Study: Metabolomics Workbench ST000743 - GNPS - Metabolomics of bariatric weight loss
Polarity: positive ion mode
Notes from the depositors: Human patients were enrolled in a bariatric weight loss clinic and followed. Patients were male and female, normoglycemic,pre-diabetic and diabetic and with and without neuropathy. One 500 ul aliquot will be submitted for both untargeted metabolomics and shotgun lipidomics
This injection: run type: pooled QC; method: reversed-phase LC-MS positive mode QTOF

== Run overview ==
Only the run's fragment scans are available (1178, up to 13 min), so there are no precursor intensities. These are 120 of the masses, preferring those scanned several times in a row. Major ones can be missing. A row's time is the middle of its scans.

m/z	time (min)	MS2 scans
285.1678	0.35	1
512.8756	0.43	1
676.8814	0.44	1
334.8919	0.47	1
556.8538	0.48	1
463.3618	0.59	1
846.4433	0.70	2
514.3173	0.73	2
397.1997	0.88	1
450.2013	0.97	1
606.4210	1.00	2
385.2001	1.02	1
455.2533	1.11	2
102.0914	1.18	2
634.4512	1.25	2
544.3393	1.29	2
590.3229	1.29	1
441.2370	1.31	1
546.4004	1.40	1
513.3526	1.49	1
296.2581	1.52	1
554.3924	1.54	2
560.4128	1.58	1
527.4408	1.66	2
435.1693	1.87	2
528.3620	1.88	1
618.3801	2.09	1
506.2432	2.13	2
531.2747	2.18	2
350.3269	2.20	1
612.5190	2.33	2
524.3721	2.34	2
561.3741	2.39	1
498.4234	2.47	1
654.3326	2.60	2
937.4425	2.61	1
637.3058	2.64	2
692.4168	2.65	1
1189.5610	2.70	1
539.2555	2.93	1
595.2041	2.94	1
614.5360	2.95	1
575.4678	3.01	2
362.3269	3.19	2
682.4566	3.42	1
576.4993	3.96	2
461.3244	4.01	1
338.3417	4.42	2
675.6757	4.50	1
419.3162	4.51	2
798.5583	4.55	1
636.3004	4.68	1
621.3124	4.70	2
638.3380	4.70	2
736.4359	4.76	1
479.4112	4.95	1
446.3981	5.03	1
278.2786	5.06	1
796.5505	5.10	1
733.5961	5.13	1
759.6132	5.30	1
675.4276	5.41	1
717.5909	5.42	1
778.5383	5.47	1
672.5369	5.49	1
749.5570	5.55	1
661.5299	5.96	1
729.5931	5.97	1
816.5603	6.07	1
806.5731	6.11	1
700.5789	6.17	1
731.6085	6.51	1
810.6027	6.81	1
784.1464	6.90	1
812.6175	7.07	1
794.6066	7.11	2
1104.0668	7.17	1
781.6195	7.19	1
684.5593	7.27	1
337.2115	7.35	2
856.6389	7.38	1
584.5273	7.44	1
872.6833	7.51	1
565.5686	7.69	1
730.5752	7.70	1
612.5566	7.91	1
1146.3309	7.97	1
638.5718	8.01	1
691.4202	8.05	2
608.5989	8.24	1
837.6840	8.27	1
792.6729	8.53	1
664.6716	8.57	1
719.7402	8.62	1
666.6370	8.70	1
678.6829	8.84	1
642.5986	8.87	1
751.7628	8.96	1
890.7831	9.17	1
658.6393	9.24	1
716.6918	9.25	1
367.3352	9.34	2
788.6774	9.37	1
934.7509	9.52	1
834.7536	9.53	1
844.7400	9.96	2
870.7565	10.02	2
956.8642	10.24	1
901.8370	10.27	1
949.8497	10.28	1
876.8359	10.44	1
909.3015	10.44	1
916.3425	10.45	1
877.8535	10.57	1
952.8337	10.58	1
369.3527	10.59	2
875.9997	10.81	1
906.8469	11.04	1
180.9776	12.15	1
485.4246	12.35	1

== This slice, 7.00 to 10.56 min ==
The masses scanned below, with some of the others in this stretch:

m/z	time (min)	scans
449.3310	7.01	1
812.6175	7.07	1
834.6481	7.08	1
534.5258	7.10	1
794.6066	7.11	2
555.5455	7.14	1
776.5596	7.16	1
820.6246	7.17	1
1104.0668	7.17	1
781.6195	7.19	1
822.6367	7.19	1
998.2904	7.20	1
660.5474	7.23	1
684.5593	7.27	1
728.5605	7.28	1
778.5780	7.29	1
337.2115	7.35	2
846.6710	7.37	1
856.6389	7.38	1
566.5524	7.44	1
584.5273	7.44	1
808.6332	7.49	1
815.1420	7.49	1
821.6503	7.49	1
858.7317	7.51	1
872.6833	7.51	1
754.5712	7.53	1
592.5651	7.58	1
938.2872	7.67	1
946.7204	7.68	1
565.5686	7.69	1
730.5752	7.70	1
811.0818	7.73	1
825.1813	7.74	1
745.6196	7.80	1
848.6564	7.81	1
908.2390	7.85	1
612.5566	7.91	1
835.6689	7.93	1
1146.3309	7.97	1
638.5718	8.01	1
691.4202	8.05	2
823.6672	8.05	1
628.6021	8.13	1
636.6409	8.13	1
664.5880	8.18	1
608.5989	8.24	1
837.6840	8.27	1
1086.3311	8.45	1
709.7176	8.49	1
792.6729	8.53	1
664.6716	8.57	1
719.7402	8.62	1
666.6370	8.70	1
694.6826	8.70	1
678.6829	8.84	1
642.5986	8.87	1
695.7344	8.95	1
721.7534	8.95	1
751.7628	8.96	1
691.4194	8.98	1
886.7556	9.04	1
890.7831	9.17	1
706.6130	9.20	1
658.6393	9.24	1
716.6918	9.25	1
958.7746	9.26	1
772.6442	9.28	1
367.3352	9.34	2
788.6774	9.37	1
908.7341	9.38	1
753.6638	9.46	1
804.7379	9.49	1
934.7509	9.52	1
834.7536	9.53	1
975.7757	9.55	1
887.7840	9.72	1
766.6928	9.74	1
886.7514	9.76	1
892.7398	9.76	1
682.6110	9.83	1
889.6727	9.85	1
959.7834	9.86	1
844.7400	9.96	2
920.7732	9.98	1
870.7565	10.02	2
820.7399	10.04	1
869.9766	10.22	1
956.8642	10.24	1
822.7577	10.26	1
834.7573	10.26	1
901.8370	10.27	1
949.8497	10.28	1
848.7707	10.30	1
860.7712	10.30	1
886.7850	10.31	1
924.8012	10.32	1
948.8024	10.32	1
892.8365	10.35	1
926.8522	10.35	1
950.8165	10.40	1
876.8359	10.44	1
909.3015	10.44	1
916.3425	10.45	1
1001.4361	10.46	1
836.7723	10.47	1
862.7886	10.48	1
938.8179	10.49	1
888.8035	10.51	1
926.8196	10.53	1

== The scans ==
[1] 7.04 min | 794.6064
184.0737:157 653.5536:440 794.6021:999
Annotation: Likely formula C46H84NO7P ([M+H]+, ion C46H85NO7P+). Confidence 0.82. Class: Glycerophospholipids.
Peak assignments: 184.0737: C5H15NO4P+ | 653.5536: C43H73O4+ | 794.6021: C46H85NO7P+ (precursor)

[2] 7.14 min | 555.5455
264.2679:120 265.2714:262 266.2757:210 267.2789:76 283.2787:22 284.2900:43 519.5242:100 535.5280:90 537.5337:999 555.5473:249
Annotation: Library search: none. Formula candidates: C34H71N2O3+, score 0.94. Top candidate: [M+H]+ of C34H70N2O3. Under C34H71N2O3+: peaks explained: 537.5337 C34H69N2O2+, 519.5242 C34H67N2O+, 264.2679 C18H34N+. Mass differences fit H2O to 537.5337.

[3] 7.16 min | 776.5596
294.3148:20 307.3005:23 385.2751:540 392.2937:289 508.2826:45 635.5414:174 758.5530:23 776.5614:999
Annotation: Tentatively the lipid PE O-40:7 (C45H78NO7P, [M+H]+). Confidence 0.51.
Peak assignments: 307.3005: C21H39O+ | 385.2751: C25H37O3+ | 508.2826: C27H43NO6P+ | 635.5414: C43H71O3+ | 758.5530: C45H77NO6P+ | 776.5614: C45H79NO7P+ (precursor)

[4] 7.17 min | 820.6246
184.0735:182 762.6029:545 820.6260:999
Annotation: Best ion formula, uncertain: C48H87NO7P+. This scan alone may not settle the call.

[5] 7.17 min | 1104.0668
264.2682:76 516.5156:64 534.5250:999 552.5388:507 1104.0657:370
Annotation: Best ion formula, uncertain: C70H139N2O6+. Much of the strong signal is not assigned to this ion.

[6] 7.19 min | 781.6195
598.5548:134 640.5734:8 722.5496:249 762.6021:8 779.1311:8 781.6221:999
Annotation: Likely formula C43H87N2O6P ([M+Na]+, ion C43H87N2NaO6P+). Confidence 0.96.
Peak assignments: 722.5496: C40H78NNaO6P+ | 781.6221: C43H87N2NaO6P+ (precursor)

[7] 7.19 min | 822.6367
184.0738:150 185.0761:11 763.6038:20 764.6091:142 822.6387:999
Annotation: Likely the lipid PC O-40:5 (C48H88NO7P, [M+H]+). Confidence 0.78.
Peak assignments: 184.0738: C5H15NO4P+ | 763.6038: C46H84O6P+ | 764.6091: C46H85O6P+• | 822.6387: C48H89NO7P+ (precursor)

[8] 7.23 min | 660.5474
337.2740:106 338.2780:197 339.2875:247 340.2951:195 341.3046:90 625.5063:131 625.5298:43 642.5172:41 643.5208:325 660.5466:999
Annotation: Best ion formula, uncertain: C41H72NO5+. Confidence 0.90. Class: Glycerolipids. What was isolated is the M+2 isotope of that ion.

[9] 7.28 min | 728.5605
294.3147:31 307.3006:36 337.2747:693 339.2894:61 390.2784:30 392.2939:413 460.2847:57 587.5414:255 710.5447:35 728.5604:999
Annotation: Tentatively the lipid PE O-36:3 (C41H78NO7P, [M+H]+). Confidence 0.52.
Peak assignments: 294.3147: C20H40N+ | 307.3006: C21H39O+ | 337.2747: C21H37O3+ | 339.2894: C21H39O3+ | 460.2847: C23H43NO6P+ | 587.5414: C39H71O3+ | 710.5447: C41H77NO6P+ | 728.5604: C41H79NO7P+ (precursor)

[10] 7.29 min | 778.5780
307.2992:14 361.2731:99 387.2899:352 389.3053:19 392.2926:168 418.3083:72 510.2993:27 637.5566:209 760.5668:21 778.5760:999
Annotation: Tentatively the lipid PE O-40:6 (C45H80NO7P, [M+H]+). Confidence 0.55.
Peak assignments: 361.2731: C23H37O3+ | 387.2899: C25H39O3+ | 389.3053: C25H41O3+ | 510.2993: C27H45NO6P+ | 637.5566: C43H73O3+ | 760.5668: C45H79NO6P+ | 778.5760: C45H81NO7P+ (precursor)

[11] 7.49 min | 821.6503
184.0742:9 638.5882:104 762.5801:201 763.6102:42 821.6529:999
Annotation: Likely the lipid SM 41:2;O2 (C46H91N2O6P, [M+Na]+). Confidence 0.90.
Peak assignments: 762.5801: C43H82NNaO6P+ | 821.6529: C46H91N2NaO6P+ (precursor)

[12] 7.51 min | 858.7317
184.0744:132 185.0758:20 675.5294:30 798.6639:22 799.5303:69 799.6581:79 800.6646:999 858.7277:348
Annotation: Best ion formula, uncertain: C50H101NO7P+. Confidence 0.70.
Peak assignments: 184.0744: C5H15NO4P+ | 799.6581: C47H92O7P+ | 858.7277: C50H101NO7P+ (precursor)

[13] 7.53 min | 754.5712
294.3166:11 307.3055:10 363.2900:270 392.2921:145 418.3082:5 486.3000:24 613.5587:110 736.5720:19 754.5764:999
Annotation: Tentatively the lipid PE O-38:4 (C43H80NO7P, [M+H]+). Confidence 0.60.
Peak assignments: 294.3166: C20H40N+ | 363.2900: C23H39O3+ | 392.2921: C20H43NO4P+ | 486.3000: C25H45NO6P+ | 613.5587: C41H73O3+ | 754.5764: C43H81NO7P+ (precursor)

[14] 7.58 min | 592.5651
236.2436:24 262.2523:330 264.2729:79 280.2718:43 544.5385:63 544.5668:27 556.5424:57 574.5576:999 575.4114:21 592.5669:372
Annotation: Tentatively the lipid Cer 38:2;O2 (C38H73NO3, [M+H]+). Confidence 0.58.
Peak assignments: 262.2523: C18H32N+ | 556.5424: C38H70NO+ | 574.5576: C38H72NO2+ | 592.5669: C38H74NO3+ (precursor)

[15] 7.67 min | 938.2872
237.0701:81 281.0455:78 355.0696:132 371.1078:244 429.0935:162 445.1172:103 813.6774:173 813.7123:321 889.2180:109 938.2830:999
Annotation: Reads as siloxane background ion. This scan alone may not settle the call. Confidence 0.93.

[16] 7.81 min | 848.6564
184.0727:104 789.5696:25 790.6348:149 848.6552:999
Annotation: Best ion formula, uncertain: C50H91NO7P+.

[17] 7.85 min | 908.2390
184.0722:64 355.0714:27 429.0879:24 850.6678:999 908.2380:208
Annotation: Reads as siloxane background ion. This scan alone may not settle the call. Confidence 0.93.

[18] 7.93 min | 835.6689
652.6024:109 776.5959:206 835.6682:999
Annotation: [M+Na]+ of SM 42:2;O2, C47H93N2O6P. Confidence 0.99.
Peak assignments: 776.5959: C44H84NNaO6P+ | 835.6682: C47H93N2NaO6P+ (precursor)

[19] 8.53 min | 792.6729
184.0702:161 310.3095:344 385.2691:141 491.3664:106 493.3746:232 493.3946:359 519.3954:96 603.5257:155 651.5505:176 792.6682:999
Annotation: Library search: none. No confident formula.

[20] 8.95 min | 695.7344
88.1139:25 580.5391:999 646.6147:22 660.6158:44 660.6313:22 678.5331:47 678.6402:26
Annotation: Reads as inorganic or metal-containing ion. Confidence 0.80.

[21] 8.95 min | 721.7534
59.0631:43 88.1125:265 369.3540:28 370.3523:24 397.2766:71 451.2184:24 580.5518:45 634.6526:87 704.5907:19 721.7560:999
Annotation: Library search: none. Formula candidates: C47H97N2O2+, score 0.20. Small ions: 88.1125 C5H14N+.

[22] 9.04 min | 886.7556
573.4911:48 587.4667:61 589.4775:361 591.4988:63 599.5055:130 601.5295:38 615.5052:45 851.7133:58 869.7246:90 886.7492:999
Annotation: Ion formula C55H100NO7+; adduct and structure open. Confidence 0.98. Class: Glycerolipids.
Peak assignments: 573.4911: C37H65O4+ | 587.4667: C37H63O5+ | 591.4988: C37H67O5+ | 599.5055: C39H67O4+ | 851.7133: C55H95O6+ | 869.7246: C55H97O7+ | 886.7492: C55H100NO7+ (precursor)

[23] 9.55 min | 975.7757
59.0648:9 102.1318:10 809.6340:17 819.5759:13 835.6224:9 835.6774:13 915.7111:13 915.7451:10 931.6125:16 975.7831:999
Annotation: Best ion formula, uncertain: C61H103N2O7+. This ion alone may not settle the call. Confidence 0.85.
Peak assignments: 809.6340: C51H85O7+ | 835.6224: C51H83N2O7+ | 835.6774: C54H91O6+ | 915.7111: C59H95O7+ | 915.7451: C60H99O6+ | 975.7831: C61H103N2O7+ (precursor)

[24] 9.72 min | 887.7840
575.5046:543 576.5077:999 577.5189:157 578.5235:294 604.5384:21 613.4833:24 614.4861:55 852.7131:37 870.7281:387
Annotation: Best ion formula, uncertain: C56H104NO6+.

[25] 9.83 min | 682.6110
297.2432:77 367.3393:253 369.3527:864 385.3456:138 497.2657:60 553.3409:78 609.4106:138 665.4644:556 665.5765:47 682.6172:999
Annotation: Likely the lipid CE 18:2;O (C45H76O3, [M+NH4]+). This scan alone may not settle the call. Confidence 0.80.
Peak assignments: 297.2432: C18H33O3+ | 369.3527: C27H45+ | 385.3456: C27H45O+ | 682.6172: C45H80NO3+ (precursor)

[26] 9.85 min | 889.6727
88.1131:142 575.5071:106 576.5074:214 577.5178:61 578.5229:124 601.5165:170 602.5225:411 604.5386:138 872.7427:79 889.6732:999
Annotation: Best ion formula, uncertain: C55H94KO6+.
Peak assignments: 575.5071: C37H67O4+ | 577.5178: C37H69O4+ | 601.5165: C39H69O4+ | 602.5225: C41H71K+• | 889.6732: C55H94KO6+ (precursor)

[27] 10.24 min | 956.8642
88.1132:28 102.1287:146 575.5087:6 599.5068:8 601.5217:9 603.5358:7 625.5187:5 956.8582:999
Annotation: Best ion formula, uncertain: C61H114NO6+. This spectrum alone may not be enough to confirm it. Confidence 0.63.
Peak assignments: 599.5068: C39H67O4+ | 601.5217: C39H69O4+ | 603.5358: C39H71O4+ | 956.8582: C61H114NO6+ (precursor)

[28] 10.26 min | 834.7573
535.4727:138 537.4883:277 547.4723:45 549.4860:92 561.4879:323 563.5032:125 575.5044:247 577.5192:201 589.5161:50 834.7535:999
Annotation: triacylglycerol; TG 49:2; C52H96O6; [M+NH4]+.
Peak assignments: 535.4727: C34H63O4+ | 537.4883: C34H65O4+ | 547.4723: C35H63O4+ | 549.4860: C35H65O4+ | 561.4879: C36H65O4+ | 563.5032: C36H67O4+ | 575.5044: C37H67O4+ | 577.5192: C37H69O4+ | 589.5161: C38H69O4+ | 834.7535: C52H100NO6+ (precursor)

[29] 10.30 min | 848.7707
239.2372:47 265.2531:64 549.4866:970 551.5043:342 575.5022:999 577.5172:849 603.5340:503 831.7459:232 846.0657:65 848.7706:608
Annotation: triacylglycerol; TG 50:2; C53H98O6; [M+NH4]+.
Peak assignments: 239.2372: C16H31O+ | 265.2531: C18H33O+ | 549.4866: C35H65O4+ | 551.5043: C35H67O4+ | 575.5022: C37H67O4+ | 577.5172: C37H69O4+ | 603.5340: C39H71O4+ | 831.7459: C53H99O6+ | 848.7706: C53H102NO6+ (precursor)

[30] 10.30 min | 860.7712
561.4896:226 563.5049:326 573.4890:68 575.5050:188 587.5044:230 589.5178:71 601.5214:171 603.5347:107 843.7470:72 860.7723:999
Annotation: Level 3: TG 51:3 | C54H98O6 | [M+NH4]+.
Peak assignments: 561.4896: C36H65O4+ | 563.5049: C36H67O4+ | 573.4890: C37H65O4+ | 575.5050: C37H67O4+ | 587.5044: C38H67O4+ | 589.5178: C38H69O4+ | 601.5214: C39H69O4+ | 603.5347: C39H71O4+ | 843.7470: C54H99O6+ | 860.7723: C54H102NO6+ (precursor)

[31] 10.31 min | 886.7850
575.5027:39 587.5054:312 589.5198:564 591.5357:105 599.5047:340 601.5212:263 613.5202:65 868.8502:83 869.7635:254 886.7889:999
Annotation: Lipid: TG 53:4 (C56H100O6, [M+NH4]+). Sum composition; the individual chains are not resolved.
Peak assignments: 575.5027: C37H67O4+ | 587.5054: C38H67O4+ | 589.5198: C38H69O4+ | 591.5357: C38H71O4+ | 599.5047: C39H67O4+ | 601.5212: C39H69O4+ | 613.5202: C40H69O4+ | 869.7635: C56H101O6+ | 886.7889: C56H104NO6+ (precursor)

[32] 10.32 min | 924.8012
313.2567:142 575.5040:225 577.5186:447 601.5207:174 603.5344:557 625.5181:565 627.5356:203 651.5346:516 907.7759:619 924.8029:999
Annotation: [M+NH4]+ of TG 56:6, C59H102O6 (rule-based lipid annotation).
Peak assignments: 575.5040: C37H67O4+ | 577.5186: C37H69O4+ | 601.5207: C39H69O4+ | 603.5344: C39H71O4+ | 625.5181: C41H69O4+ | 627.5356: C41H71O4+ | 651.5346: C43H71O4+ | 907.7759: C59H103O6+ | 924.8029: C59H106NO6+ (precursor)

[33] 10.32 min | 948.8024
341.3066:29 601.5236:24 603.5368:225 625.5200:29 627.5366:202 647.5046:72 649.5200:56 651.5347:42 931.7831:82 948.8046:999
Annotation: Lipid: TG 58:8 (C61H102O6, [M+NH4]+).
Peak assignments: 341.3066: C21H41O3+ | 601.5236: C42H67NO+• | 603.5368: C39H71O4+ | 625.5200: C41H69O4+ | 627.5366: C41H71O4+ | 647.5046: C43H67O4+ | 649.5200: C43H69O4+ | 651.5347: C43H71O4+ | 948.8046: C61H106NO6+ (precursor)

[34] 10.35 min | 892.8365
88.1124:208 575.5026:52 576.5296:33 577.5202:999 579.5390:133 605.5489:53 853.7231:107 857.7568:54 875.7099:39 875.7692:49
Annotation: Ion formula C56H110NO6+; adduct and structure open. Confidence 0.90. Class: Glycerolipids. This scan alone may not settle the call.
Peak assignments: 577.5202: C37H69O4+ | 605.5489: C39H73O4+

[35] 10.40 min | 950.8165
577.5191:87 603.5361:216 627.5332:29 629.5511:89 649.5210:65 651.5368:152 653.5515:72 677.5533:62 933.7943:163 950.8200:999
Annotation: Level 3: TG 58:7 | C61H104O6 | [M+NH4]+.
Peak assignments: 577.5191: C37H69O4+ | 603.5361: C39H71O4+ | 627.5332: C41H71O4+ | 629.5511: C41H73O4+ | 649.5210: C43H69O4+ | 651.5368: C43H71O4+ | 653.5515: C43H73O4+ | 677.5533: C45H73O4+ | 933.7943: C61H105O6+ | 950.8200: C61H108NO6+ (precursor)

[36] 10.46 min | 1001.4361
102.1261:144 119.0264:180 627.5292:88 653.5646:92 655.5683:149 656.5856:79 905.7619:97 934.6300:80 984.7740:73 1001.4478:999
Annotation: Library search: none. No confident formula.

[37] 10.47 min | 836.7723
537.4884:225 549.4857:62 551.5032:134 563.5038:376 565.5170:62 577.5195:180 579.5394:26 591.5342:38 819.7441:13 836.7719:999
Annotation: Level 3: TG 49:1 | C52H98O6 | [M+NH4]+.
Peak assignments: 537.4884: C34H65O4+ | 549.4857: C35H65O4+ | 551.5032: C35H67O4+ | 563.5038: C36H67O4+ | 565.5170: C36H69O4+ | 577.5195: C37H69O4+ | 591.5342: C38H71O4+ | 836.7719: C52H102NO6+ (precursor)

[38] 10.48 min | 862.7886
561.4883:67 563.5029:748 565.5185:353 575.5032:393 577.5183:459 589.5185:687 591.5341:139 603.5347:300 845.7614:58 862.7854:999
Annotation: Lipid: TG 51:2 (C54H100O6, [M+NH4]+).
Peak assignments: 561.4883: C36H65O4+ | 563.5029: C36H67O4+ | 565.5185: C36H69O4+ | 575.5032: C37H67O4+ | 577.5183: C37H69O4+ | 589.5185: C38H69O4+ | 591.5341: C38H71O4+ | 603.5347: C39H71O4+ | 845.7614: C54H101O6+ | 862.7854: C54H104NO6+ (precursor)

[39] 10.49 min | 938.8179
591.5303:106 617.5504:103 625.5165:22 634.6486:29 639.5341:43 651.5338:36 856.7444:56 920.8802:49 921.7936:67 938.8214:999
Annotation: Ion formula C60H108NO6+; adduct and structure open. Confidence 0.99. Class: Glycerolipids.
Peak assignments: 617.5504: C40H73O4+ | 625.5165: C41H69O4+ | 634.6486: C42H84NO2+ | 639.5341: C42H71O4+ | 651.5338: C43H71O4+ | 856.7444: C54H98NO6+ | 921.7936: C60H105O6+ | 938.8214: C60H108NO6+ (precursor)

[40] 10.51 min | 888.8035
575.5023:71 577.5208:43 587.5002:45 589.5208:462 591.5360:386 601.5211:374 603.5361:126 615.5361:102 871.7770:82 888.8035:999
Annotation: Lipid: TG 53:3 (C56H102O6, [M+NH4]+).
Peak assignments: 575.5023: C37H67O4+ | 577.5208: C37H69O4+ | 587.5002: C38H67O4+ | 589.5208: C38H69O4+ | 591.5360: C38H71O4+ | 601.5211: C39H69O4+ | 603.5361: C39H71O4+ | 615.5361: C40H71O4+ | 871.7770: C56H103O6+ | 888.8035: C56H106NO6+ (precursor)

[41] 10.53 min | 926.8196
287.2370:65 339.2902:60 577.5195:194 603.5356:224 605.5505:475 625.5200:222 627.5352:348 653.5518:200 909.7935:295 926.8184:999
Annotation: Lipid: TG 56:5 (C59H104O6, [M+NH4]+).
Peak assignments: 287.2370: C20H31O+ | 339.2902: C21H39O3+ | 577.5195: C37H69O4+ | 603.5356: C39H71O4+ | 605.5505: C39H73O4+ | 625.5200: C41H69O4+ | 627.5352: C41H71O4+ | 653.5518: C43H73O4+ | 909.7935: C59H105O6+ | 926.8184: C59H108NO6+ (precursor)

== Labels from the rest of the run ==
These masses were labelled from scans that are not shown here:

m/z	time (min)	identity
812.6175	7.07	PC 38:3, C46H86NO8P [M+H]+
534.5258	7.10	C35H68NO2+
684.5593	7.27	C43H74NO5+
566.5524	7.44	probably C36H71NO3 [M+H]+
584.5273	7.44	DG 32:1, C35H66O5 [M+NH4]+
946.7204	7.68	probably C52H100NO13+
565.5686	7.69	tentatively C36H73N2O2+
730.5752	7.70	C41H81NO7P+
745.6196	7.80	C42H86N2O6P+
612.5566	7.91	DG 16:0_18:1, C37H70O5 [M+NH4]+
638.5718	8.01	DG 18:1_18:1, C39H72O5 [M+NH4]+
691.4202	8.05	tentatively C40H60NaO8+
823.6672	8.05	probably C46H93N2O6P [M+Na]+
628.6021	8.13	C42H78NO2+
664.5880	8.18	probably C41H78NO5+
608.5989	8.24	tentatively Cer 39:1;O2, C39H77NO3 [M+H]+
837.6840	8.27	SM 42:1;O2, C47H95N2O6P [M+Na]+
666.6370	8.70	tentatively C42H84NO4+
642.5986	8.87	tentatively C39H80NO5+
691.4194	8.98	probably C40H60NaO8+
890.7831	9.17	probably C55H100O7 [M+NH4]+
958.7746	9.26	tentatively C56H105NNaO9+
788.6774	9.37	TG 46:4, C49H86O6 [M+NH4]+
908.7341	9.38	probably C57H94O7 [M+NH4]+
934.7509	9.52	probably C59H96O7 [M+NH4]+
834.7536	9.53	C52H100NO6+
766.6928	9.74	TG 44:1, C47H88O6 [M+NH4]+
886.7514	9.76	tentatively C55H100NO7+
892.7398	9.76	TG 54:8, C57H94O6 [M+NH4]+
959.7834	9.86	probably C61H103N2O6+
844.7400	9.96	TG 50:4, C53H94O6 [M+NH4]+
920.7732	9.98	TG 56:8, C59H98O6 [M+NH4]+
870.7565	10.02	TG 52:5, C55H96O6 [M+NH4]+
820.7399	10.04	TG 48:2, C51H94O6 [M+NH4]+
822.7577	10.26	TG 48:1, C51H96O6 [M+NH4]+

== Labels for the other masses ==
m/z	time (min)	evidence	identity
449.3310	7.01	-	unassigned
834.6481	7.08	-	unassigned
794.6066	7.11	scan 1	probably C46H84NO7P [M+H]+
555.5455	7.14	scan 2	unassigned
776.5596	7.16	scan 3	tentatively PE O-40:7, C45H78NO7P [M+H]+
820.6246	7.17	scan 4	tentatively C48H87NO7P+
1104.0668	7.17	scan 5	tentatively C70H139N2O6+ (the spectrum may be mixed)
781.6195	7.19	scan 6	probably C43H87N2O6P [M+Na]+
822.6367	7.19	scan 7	likely PC O-40:5, C48H88NO7P [M+H]+
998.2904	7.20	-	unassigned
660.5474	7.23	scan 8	perhaps an isotope peak of C41H72NO5+
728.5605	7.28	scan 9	tentatively PE O-36:3, C41H78NO7P [M+H]+
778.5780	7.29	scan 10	tentatively PE O-40:6, C45H80NO7P [M+H]+
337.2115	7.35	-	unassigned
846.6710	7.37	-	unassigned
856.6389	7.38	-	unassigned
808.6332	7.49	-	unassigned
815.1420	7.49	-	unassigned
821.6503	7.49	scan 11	likely SM 41:2;O2, C46H91N2O6P [M+Na]+
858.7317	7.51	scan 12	tentatively C50H101NO7P+
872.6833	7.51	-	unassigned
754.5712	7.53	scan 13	tentatively PE O-38:4, C43H80NO7P [M+H]+
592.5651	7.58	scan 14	tentatively Cer 38:2;O2, C38H73NO3 [M+H]+
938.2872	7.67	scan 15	probably a siloxane background ion
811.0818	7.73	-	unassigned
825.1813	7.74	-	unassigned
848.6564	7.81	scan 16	tentatively C50H91NO7P+
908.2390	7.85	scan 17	probably a siloxane background ion
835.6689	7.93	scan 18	SM 42:2;O2, C47H93N2O6P [M+Na]+
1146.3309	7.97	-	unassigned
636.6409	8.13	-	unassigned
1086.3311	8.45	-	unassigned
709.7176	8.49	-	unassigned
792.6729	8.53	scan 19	unassigned
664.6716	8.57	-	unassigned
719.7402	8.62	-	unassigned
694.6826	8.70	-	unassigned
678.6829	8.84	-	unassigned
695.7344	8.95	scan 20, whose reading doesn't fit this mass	unassigned
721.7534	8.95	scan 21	unassigned
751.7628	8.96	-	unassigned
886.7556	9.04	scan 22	C55H100NO7+
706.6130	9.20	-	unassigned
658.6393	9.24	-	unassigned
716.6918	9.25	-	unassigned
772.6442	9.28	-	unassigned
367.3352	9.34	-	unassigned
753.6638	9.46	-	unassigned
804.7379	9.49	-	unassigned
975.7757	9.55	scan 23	tentatively C61H103N2O7+
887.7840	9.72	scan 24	perhaps an isotope peak of C56H104NO6+
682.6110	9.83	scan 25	likely CE 18:2;O, C45H76O3 [M+NH4]+
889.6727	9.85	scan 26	tentatively C55H94KO6+
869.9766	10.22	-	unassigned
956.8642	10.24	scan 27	tentatively C61H114NO6+
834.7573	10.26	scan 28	TG 49:2, C52H96O6 [M+NH4]+
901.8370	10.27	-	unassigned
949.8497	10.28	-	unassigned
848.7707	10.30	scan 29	TG 50:2, C53H98O6 [M+NH4]+
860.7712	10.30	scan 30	TG 51:3, C54H98O6 [M+NH4]+
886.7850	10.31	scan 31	TG 53:4, C56H100O6 [M+NH4]+
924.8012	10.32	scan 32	TG 56:6, C59H102O6 [M+NH4]+
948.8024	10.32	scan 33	TG 58:8, C61H102O6 [M+NH4]+
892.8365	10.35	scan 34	probably C56H110NO6+
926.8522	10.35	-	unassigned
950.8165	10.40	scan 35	TG 58:7, C61H104O6 [M+NH4]+
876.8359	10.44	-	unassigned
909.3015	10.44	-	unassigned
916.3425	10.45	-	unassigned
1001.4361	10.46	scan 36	unassigned
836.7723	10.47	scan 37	TG 49:1, C52H98O6 [M+NH4]+
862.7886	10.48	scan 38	TG 51:2, C54H100O6 [M+NH4]+
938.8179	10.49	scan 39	C60H108NO6+
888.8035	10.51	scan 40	TG 53:3, C56H102O6 [M+NH4]+
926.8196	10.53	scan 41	TG 56:5, C59H104O6 [M+NH4]+